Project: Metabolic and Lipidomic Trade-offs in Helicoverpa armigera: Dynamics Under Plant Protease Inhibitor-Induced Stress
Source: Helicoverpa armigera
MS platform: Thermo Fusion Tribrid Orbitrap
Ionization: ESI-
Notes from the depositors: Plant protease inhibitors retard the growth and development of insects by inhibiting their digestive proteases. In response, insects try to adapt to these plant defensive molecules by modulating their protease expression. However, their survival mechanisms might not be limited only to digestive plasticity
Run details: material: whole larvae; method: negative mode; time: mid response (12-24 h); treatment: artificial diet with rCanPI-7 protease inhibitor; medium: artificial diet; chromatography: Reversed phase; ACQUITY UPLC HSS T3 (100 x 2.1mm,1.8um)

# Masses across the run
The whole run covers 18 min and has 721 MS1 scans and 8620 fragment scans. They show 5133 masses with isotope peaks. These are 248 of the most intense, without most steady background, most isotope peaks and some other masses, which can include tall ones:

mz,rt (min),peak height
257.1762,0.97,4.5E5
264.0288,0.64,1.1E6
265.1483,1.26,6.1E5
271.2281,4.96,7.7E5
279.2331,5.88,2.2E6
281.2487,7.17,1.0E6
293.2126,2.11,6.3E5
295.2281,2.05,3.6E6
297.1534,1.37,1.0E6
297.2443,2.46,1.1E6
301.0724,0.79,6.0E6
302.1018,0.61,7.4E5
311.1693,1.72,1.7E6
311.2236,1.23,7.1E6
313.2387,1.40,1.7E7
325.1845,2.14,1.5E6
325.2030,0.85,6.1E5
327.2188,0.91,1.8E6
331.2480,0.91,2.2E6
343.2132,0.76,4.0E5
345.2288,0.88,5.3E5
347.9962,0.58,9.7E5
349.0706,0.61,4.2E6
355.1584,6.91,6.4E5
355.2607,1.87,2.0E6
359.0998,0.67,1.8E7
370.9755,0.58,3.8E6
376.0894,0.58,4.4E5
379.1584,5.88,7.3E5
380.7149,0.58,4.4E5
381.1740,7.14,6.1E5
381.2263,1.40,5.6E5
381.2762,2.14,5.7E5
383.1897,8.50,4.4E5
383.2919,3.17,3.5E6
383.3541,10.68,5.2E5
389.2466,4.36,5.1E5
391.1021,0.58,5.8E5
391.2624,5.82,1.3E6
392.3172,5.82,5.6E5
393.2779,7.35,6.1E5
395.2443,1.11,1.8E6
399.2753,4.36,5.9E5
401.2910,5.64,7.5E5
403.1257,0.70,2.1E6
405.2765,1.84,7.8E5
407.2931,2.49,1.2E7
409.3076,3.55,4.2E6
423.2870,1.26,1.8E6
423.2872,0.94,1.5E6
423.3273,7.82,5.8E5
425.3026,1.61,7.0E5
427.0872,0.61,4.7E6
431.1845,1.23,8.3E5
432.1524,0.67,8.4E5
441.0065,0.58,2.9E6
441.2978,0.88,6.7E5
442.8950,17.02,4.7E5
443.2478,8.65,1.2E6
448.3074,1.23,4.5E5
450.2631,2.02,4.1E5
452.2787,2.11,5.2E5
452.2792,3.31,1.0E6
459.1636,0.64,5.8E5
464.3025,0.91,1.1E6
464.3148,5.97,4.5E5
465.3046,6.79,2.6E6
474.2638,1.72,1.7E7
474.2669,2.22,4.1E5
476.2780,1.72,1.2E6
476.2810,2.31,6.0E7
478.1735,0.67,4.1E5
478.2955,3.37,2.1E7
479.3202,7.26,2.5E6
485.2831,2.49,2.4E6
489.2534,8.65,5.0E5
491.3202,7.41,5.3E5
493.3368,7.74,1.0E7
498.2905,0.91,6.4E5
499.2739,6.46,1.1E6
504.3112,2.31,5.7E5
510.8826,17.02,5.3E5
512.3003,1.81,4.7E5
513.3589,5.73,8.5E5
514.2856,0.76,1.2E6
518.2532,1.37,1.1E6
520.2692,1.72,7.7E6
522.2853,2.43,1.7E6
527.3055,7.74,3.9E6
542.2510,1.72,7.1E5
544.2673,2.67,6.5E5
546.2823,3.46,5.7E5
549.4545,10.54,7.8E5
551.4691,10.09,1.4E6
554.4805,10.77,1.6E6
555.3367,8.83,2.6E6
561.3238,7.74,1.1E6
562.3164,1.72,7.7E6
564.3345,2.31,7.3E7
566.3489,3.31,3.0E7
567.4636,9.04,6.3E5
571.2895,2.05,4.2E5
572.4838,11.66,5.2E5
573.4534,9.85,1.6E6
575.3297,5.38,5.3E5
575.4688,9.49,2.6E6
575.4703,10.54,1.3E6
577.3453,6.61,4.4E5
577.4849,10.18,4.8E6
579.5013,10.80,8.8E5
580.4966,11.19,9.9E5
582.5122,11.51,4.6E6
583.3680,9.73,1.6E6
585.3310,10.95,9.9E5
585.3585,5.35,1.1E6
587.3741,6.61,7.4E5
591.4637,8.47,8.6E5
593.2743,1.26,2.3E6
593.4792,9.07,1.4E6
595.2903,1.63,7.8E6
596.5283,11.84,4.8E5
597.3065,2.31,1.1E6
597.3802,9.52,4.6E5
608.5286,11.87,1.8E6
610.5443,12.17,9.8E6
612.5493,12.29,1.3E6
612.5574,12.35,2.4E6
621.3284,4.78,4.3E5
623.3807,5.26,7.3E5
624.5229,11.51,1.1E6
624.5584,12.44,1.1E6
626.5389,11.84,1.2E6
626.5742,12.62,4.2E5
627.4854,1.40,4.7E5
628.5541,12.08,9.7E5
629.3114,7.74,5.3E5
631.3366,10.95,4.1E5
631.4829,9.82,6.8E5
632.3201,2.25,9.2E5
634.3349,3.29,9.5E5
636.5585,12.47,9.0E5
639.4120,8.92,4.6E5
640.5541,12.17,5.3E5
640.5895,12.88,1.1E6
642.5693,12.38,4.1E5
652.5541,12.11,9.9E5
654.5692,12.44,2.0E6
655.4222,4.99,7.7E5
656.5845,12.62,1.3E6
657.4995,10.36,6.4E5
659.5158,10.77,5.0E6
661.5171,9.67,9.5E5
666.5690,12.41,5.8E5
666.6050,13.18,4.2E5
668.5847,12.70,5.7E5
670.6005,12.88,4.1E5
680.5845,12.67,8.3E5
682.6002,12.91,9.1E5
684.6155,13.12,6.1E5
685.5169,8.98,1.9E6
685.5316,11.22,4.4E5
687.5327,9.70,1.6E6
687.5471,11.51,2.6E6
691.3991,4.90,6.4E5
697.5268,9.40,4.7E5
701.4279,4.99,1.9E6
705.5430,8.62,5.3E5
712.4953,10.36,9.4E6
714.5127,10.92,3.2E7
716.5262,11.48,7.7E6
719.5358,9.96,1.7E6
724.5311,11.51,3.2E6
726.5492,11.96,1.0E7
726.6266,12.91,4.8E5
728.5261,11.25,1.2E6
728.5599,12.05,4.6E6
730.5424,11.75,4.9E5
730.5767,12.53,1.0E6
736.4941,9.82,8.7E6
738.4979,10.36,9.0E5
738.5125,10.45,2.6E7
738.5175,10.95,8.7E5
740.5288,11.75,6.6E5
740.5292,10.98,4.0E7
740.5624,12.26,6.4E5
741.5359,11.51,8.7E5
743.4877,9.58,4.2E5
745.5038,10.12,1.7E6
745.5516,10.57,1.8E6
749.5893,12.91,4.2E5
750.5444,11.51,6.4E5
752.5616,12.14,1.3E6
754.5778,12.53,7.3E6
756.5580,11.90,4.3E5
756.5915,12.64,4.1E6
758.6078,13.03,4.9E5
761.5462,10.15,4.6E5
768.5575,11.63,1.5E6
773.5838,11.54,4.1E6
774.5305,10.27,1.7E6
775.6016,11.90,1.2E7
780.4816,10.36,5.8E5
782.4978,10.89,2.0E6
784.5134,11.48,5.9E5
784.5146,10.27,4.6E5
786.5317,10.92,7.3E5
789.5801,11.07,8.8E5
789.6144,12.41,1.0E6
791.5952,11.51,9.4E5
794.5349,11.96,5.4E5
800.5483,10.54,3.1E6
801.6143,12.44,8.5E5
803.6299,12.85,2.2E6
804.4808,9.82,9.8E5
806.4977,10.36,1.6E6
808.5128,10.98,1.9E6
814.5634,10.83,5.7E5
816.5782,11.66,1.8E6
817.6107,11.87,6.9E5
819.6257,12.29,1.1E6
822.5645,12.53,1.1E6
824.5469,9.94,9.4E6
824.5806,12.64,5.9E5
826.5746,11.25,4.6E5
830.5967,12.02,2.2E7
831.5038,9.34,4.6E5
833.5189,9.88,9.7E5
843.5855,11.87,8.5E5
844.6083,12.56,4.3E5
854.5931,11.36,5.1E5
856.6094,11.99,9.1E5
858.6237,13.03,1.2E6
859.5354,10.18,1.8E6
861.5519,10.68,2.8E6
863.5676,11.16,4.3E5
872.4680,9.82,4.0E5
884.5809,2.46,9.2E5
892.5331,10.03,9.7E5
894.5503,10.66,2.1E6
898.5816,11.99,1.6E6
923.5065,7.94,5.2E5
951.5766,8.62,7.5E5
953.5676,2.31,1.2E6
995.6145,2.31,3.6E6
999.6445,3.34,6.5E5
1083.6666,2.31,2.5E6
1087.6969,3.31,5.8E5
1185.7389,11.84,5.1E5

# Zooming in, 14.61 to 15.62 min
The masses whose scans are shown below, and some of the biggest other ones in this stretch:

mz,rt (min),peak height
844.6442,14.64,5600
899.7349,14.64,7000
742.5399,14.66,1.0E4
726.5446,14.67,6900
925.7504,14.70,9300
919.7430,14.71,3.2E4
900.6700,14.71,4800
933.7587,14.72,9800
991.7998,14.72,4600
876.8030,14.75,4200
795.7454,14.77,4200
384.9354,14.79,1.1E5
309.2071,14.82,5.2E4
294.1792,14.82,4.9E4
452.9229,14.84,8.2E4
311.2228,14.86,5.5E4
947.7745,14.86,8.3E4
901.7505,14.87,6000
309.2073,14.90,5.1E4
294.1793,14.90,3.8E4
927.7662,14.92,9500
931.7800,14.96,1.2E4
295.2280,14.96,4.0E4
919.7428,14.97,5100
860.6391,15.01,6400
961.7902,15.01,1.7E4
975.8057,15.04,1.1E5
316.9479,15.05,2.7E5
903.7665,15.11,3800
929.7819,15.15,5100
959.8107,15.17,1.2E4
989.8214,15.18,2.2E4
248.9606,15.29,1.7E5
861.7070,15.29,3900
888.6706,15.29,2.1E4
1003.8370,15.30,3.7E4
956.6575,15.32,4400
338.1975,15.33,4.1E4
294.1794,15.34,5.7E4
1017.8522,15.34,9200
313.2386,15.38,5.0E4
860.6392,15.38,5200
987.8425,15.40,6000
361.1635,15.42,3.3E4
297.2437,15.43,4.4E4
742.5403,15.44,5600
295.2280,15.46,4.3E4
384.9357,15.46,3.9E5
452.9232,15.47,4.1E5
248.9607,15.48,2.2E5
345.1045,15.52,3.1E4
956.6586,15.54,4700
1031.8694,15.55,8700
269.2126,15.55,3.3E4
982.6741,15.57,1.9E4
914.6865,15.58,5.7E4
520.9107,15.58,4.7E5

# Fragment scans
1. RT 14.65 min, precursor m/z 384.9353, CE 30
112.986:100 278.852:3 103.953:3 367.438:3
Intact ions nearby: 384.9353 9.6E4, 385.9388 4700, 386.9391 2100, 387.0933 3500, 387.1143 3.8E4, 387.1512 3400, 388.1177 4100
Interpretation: Likely inorganic or metal-containing ion.

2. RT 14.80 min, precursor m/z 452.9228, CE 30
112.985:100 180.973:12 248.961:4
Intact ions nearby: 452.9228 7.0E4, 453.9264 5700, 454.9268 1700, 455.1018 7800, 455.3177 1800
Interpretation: Probably not a sample metabolite as such: salt cluster ion, C7H7O14Na6-.

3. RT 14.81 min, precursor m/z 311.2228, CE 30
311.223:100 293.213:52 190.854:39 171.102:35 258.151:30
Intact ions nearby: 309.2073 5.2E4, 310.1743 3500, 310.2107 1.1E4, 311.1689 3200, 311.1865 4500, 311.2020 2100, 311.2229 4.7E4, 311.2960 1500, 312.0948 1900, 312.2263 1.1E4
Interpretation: Likely formula C18H32O4 ([M-H]-, ion C18H31O4-).

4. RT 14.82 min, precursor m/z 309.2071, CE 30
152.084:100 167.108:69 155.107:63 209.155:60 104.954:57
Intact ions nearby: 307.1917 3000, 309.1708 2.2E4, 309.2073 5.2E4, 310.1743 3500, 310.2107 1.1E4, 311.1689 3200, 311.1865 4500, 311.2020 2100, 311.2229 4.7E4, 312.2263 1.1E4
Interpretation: Best ion formula, uncertain: C18H29O4-.
Annotated peaks: 152.084 C9H12O2-•; 155.107 C9H15O2- (loss of C9H14O2); 167.108 C10H15O2- (loss of C8H14O2); 209.155 C13H21O2- (loss of C5H8O2)

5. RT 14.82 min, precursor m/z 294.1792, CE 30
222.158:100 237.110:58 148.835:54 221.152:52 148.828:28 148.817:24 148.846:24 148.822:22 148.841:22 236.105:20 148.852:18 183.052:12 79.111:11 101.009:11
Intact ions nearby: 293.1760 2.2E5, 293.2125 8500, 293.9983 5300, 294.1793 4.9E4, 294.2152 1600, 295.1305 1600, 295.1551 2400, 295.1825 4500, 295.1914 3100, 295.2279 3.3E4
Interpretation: The ion is C17H25O4-. What was isolated is the M+1 isotope of that ion.

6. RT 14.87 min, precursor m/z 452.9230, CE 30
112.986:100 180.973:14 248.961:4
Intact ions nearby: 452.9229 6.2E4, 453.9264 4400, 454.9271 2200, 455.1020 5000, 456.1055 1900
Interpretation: Probably not a sample metabolite as such: salt cluster ion, C7H7O14Na6-.

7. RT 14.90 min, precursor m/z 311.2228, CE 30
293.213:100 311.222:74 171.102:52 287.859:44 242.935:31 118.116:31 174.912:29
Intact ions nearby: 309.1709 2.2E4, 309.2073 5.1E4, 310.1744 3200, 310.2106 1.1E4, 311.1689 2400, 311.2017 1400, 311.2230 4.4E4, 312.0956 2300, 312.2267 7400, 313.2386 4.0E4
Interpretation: A weak lead: FA 18:2;O2, C18H32O4, [M-H]-.
Annotated peaks: 171.102 C9H15O3- (loss of C9H16O); 293.213 C18H29O3- (loss of H2O); 311.222 C18H31O4- precursor

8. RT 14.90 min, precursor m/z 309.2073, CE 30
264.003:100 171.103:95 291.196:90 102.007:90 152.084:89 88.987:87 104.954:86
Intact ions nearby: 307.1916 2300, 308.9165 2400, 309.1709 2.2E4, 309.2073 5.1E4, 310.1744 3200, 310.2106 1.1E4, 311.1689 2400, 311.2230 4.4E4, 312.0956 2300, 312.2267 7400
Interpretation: Best ion formula, uncertain: C18H29O4-.

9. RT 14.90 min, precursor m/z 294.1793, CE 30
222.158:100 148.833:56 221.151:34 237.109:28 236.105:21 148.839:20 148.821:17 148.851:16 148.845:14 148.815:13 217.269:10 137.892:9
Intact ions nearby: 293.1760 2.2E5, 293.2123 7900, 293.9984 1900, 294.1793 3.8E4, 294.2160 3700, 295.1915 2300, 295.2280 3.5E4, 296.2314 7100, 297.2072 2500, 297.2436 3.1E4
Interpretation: The ion is C17H25O4-. What was isolated is the M+1 isotope of that ion.

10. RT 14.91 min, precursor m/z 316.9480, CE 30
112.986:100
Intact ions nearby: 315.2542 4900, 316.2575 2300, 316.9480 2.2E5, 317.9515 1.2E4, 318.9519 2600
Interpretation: Likely inorganic or metal-containing ion.

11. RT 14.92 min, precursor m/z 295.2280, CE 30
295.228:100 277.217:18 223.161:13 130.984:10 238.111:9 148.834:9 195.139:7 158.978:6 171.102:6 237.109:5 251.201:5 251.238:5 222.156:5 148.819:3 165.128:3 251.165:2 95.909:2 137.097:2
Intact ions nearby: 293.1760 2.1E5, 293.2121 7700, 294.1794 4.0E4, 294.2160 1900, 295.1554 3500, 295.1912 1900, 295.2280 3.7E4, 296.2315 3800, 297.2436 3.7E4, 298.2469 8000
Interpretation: The ion is C18H31O3-.

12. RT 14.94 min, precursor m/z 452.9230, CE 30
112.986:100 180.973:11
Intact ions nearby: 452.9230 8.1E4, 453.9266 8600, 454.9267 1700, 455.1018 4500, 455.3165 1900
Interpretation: Likely inorganic or metal-containing ion.

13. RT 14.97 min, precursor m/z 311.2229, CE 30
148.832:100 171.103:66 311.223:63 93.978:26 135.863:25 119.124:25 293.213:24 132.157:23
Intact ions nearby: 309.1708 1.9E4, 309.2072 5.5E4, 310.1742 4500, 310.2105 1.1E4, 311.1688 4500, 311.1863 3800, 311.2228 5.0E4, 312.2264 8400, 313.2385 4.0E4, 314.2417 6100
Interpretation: The ion is C18H31O4-.

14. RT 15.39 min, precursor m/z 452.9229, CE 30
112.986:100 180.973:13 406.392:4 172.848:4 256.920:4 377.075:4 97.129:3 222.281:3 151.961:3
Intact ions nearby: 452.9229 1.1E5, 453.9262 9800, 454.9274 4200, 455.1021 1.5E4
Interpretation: Likely inorganic or metal-containing ion.

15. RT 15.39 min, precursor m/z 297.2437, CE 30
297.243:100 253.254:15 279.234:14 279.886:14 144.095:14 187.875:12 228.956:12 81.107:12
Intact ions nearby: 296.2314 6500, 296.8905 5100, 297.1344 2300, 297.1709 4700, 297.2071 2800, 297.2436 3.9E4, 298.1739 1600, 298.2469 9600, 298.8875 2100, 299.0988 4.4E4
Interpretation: The ion is C18H33O3-.

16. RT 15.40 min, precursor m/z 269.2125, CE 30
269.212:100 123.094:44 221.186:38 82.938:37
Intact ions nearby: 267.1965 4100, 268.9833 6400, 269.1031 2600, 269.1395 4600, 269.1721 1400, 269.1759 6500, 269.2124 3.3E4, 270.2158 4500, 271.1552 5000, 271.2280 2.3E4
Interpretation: Best ion formula, uncertain: C16H29O3-. Much of the strong signal is not assigned to this ion.

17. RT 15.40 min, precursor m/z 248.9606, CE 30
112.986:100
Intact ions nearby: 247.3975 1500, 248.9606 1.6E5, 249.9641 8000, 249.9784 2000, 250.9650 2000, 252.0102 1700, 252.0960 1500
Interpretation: Likely inorganic or metal-containing ion.

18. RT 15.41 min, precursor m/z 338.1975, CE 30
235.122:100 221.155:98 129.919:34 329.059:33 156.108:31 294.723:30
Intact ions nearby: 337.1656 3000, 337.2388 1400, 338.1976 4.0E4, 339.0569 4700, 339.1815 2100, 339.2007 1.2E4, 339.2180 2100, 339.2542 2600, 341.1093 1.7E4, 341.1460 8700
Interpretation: Best ion formula, uncertain: C18H28NO5-.
Annotated peaks: 221.155 C14H21O2- (loss of C4H7NO3); 235.122 C13H17NO3-•

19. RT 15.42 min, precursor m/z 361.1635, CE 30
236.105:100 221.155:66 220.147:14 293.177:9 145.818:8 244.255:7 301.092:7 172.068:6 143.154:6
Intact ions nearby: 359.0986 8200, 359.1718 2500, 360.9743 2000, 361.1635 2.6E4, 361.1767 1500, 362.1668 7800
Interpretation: [M-H+HCOONa]- of C17H26O4; best candidate, uncertain: CC(C)(C)C1=CC(O)(CCC(=O)O)C=C(C(C)(C)C)C1=O. This ion alone may not settle the call.
Annotated peaks: 220.147 C14H20O2-•; 221.155 C14H21O2- (loss of C4H5NaO4); 236.105 C13H16O4-•; 293.177 C17H25O4- (loss of CHNaO2)

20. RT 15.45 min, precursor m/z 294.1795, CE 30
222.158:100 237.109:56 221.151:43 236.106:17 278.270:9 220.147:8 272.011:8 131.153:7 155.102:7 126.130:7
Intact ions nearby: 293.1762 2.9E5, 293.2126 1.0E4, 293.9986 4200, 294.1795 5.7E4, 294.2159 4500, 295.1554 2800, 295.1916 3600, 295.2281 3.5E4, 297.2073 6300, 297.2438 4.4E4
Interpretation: The ion is C17H25O4-. What was isolated is the M+1 isotope of that ion.

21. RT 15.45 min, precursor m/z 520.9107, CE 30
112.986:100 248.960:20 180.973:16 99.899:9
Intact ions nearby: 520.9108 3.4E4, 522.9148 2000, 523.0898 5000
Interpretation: Likely inorganic or metal-containing ion.

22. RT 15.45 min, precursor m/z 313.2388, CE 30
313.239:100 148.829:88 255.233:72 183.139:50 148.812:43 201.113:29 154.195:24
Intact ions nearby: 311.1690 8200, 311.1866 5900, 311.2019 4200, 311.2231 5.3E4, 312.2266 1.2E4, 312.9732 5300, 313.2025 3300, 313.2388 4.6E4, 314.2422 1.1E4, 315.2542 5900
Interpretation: Likely formula C18H34O4 ([M-H]-, ion C18H33O4-).

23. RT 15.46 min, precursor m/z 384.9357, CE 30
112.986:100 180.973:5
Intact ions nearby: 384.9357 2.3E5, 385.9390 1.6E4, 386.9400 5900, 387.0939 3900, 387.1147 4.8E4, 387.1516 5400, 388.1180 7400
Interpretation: Probably not a sample metabolite as such: salt cluster ion, C6O6F9Na2-.

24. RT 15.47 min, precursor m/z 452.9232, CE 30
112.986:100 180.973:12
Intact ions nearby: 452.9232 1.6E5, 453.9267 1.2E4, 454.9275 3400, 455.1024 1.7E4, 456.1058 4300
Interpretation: Probably not a sample metabolite as such: salt cluster ion, C7H7O14Na6-.

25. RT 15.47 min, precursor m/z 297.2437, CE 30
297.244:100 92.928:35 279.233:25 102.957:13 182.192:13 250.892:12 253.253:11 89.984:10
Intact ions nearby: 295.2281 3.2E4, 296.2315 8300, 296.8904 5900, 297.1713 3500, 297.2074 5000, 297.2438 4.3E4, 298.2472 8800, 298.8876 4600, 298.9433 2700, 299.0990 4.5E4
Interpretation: Best ion formula, uncertain: C18H33O3-.

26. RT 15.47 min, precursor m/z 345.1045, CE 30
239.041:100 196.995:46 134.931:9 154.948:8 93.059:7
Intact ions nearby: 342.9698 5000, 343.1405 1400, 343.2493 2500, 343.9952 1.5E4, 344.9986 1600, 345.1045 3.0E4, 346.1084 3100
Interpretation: Best ion formula, uncertain: C11H21O12-. This ion alone may not settle the call.
Annotated peaks: 239.041 C7H11O9- (loss of C4H10O3)

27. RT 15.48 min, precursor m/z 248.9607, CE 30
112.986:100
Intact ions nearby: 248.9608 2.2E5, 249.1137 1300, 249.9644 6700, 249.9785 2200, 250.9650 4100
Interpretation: Likely inorganic or metal-containing ion. A better scan would help confirm this.

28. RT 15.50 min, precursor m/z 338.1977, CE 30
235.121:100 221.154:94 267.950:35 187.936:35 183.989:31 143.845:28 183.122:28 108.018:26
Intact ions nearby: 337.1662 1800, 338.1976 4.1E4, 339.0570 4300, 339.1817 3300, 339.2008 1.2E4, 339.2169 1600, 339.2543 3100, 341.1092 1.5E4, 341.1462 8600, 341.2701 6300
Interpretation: Best ion formula, uncertain: C18H28NO5-.
Annotated peaks: 221.154 C14H21O2- (loss of C4H7NO3); 235.121 C13H17NO3-•

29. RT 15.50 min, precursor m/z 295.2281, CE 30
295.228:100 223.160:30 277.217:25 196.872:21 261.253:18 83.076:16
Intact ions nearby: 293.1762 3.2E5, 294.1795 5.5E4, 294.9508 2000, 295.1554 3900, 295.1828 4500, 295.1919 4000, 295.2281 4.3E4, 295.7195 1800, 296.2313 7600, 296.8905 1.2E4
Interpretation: The ion is C18H31O3-.

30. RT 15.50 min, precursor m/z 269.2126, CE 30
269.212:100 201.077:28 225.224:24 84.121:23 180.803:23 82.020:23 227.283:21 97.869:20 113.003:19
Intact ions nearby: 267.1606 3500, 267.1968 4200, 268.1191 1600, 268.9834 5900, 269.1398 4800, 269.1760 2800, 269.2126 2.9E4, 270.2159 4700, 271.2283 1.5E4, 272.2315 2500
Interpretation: Best ion formula, uncertain: C16H29O3-. A better scan would help confirm this. Much of the strong signal is not assigned to this ion.

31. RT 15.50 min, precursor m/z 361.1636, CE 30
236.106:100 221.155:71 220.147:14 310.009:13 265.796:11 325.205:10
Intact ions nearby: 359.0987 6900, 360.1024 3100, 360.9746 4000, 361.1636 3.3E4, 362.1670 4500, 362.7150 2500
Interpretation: [M-H+HCOONa]- of C17H26O4; best candidate, uncertain: CC(C)(C)C1=CC(O)(CCC(=O)O)C=C(C(C)(C)C)C1=O. This ion alone may not settle the call.
Annotated peaks: 220.147 C14H20O2-•; 221.155 C14H21O2- (loss of C4H5NaO4); 236.106 C13H16O4-•

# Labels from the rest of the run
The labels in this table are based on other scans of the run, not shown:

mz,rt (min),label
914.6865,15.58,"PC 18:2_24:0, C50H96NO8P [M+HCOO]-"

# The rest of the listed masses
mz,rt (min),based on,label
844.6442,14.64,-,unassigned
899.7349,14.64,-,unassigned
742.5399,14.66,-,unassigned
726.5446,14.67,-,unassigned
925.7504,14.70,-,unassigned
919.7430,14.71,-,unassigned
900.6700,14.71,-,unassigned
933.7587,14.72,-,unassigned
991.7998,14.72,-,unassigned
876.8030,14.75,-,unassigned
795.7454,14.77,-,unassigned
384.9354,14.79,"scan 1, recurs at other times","probably an inorganic or metal-containing ion (perhaps background, or a peak's tail)"
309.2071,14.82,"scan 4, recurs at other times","tentatively C18H29O4- (perhaps background, or a peak's tail)"
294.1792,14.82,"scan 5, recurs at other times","perhaps an isotope peak of C17H25O4- (perhaps background, or a peak's tail)"
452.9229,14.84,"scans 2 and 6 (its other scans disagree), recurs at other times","probably a salt cluster ion (perhaps background, or a peak's tail)"
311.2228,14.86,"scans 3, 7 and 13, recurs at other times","tentatively FA 18:2;O2, C18H32O4 [M-H]- (perhaps background, or a peak's tail)"
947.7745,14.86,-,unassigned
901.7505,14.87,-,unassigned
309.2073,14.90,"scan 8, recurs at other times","tentatively C18H29O4- (perhaps background, or a peak's tail)"
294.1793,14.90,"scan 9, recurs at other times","perhaps an isotope peak of C17H25O4- (perhaps background, or a peak's tail)"
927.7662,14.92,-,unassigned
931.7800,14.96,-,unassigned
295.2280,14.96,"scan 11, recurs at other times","probably C18H31O3- (perhaps background, or a peak's tail)"
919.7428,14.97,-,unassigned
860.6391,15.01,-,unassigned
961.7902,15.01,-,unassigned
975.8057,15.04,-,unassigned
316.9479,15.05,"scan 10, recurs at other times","probably an inorganic or metal-containing ion (perhaps background, or a peak's tail)"
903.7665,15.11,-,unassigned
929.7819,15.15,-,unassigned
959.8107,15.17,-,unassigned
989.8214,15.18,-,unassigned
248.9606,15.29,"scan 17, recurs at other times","probably an inorganic or metal-containing ion (perhaps background, or a peak's tail)"
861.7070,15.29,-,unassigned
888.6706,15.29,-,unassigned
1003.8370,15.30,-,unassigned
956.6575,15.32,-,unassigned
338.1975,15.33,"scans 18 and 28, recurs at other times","tentatively C18H28NO5- (perhaps background, or a peak's tail)"
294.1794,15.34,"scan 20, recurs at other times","perhaps an isotope peak of C17H25O4- (perhaps background, or a peak's tail)"
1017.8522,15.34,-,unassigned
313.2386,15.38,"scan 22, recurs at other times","probably C18H34O4 [M-H]- (perhaps background, or a peak's tail)"
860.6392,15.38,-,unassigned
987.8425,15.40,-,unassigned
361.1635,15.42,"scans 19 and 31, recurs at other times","tentatively CC(C)(C)C1=CC(O)(CCC(=O)O)C=C(C(C)(C)C)C1=O, C17H26O4 [M-H+HCOONa]-, usually a lab contaminant (perhaps background, or a peak's tail)"
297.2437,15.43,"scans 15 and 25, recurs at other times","probably C18H33O3- (perhaps background, or a peak's tail)"
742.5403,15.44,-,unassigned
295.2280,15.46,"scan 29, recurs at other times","probably C18H31O3- (perhaps background, or a peak's tail)"
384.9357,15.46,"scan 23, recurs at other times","probably a salt cluster ion (perhaps background, or a peak's tail)"
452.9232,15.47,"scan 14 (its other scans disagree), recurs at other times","probably an inorganic or metal-containing ion (perhaps background, or a peak's tail)"
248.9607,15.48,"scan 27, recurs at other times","probably an inorganic or metal-containing ion (perhaps background, or a peak's tail)"
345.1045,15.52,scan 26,tentatively C11H21O12-
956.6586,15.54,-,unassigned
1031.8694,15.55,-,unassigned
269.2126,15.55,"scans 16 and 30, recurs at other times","tentatively C16H29O3- (the spectrum may be mixed) (perhaps background, or a peak's tail)"
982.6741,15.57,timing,probably [M+HCOO+HCOONa]- of the molecule that gives 914.6865 (PC 18:2_24:0)
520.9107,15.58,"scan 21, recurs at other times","probably an inorganic or metal-containing ion (perhaps background, or a peak's tail)"

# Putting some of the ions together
- At 15.58 min, 2 masses probably come from one molecule, PC 18:2_24:0 (C50H96NO8P): 914.6865 [M+HCOO]- and 982.6741 [M+HCOO+HCOONa]-.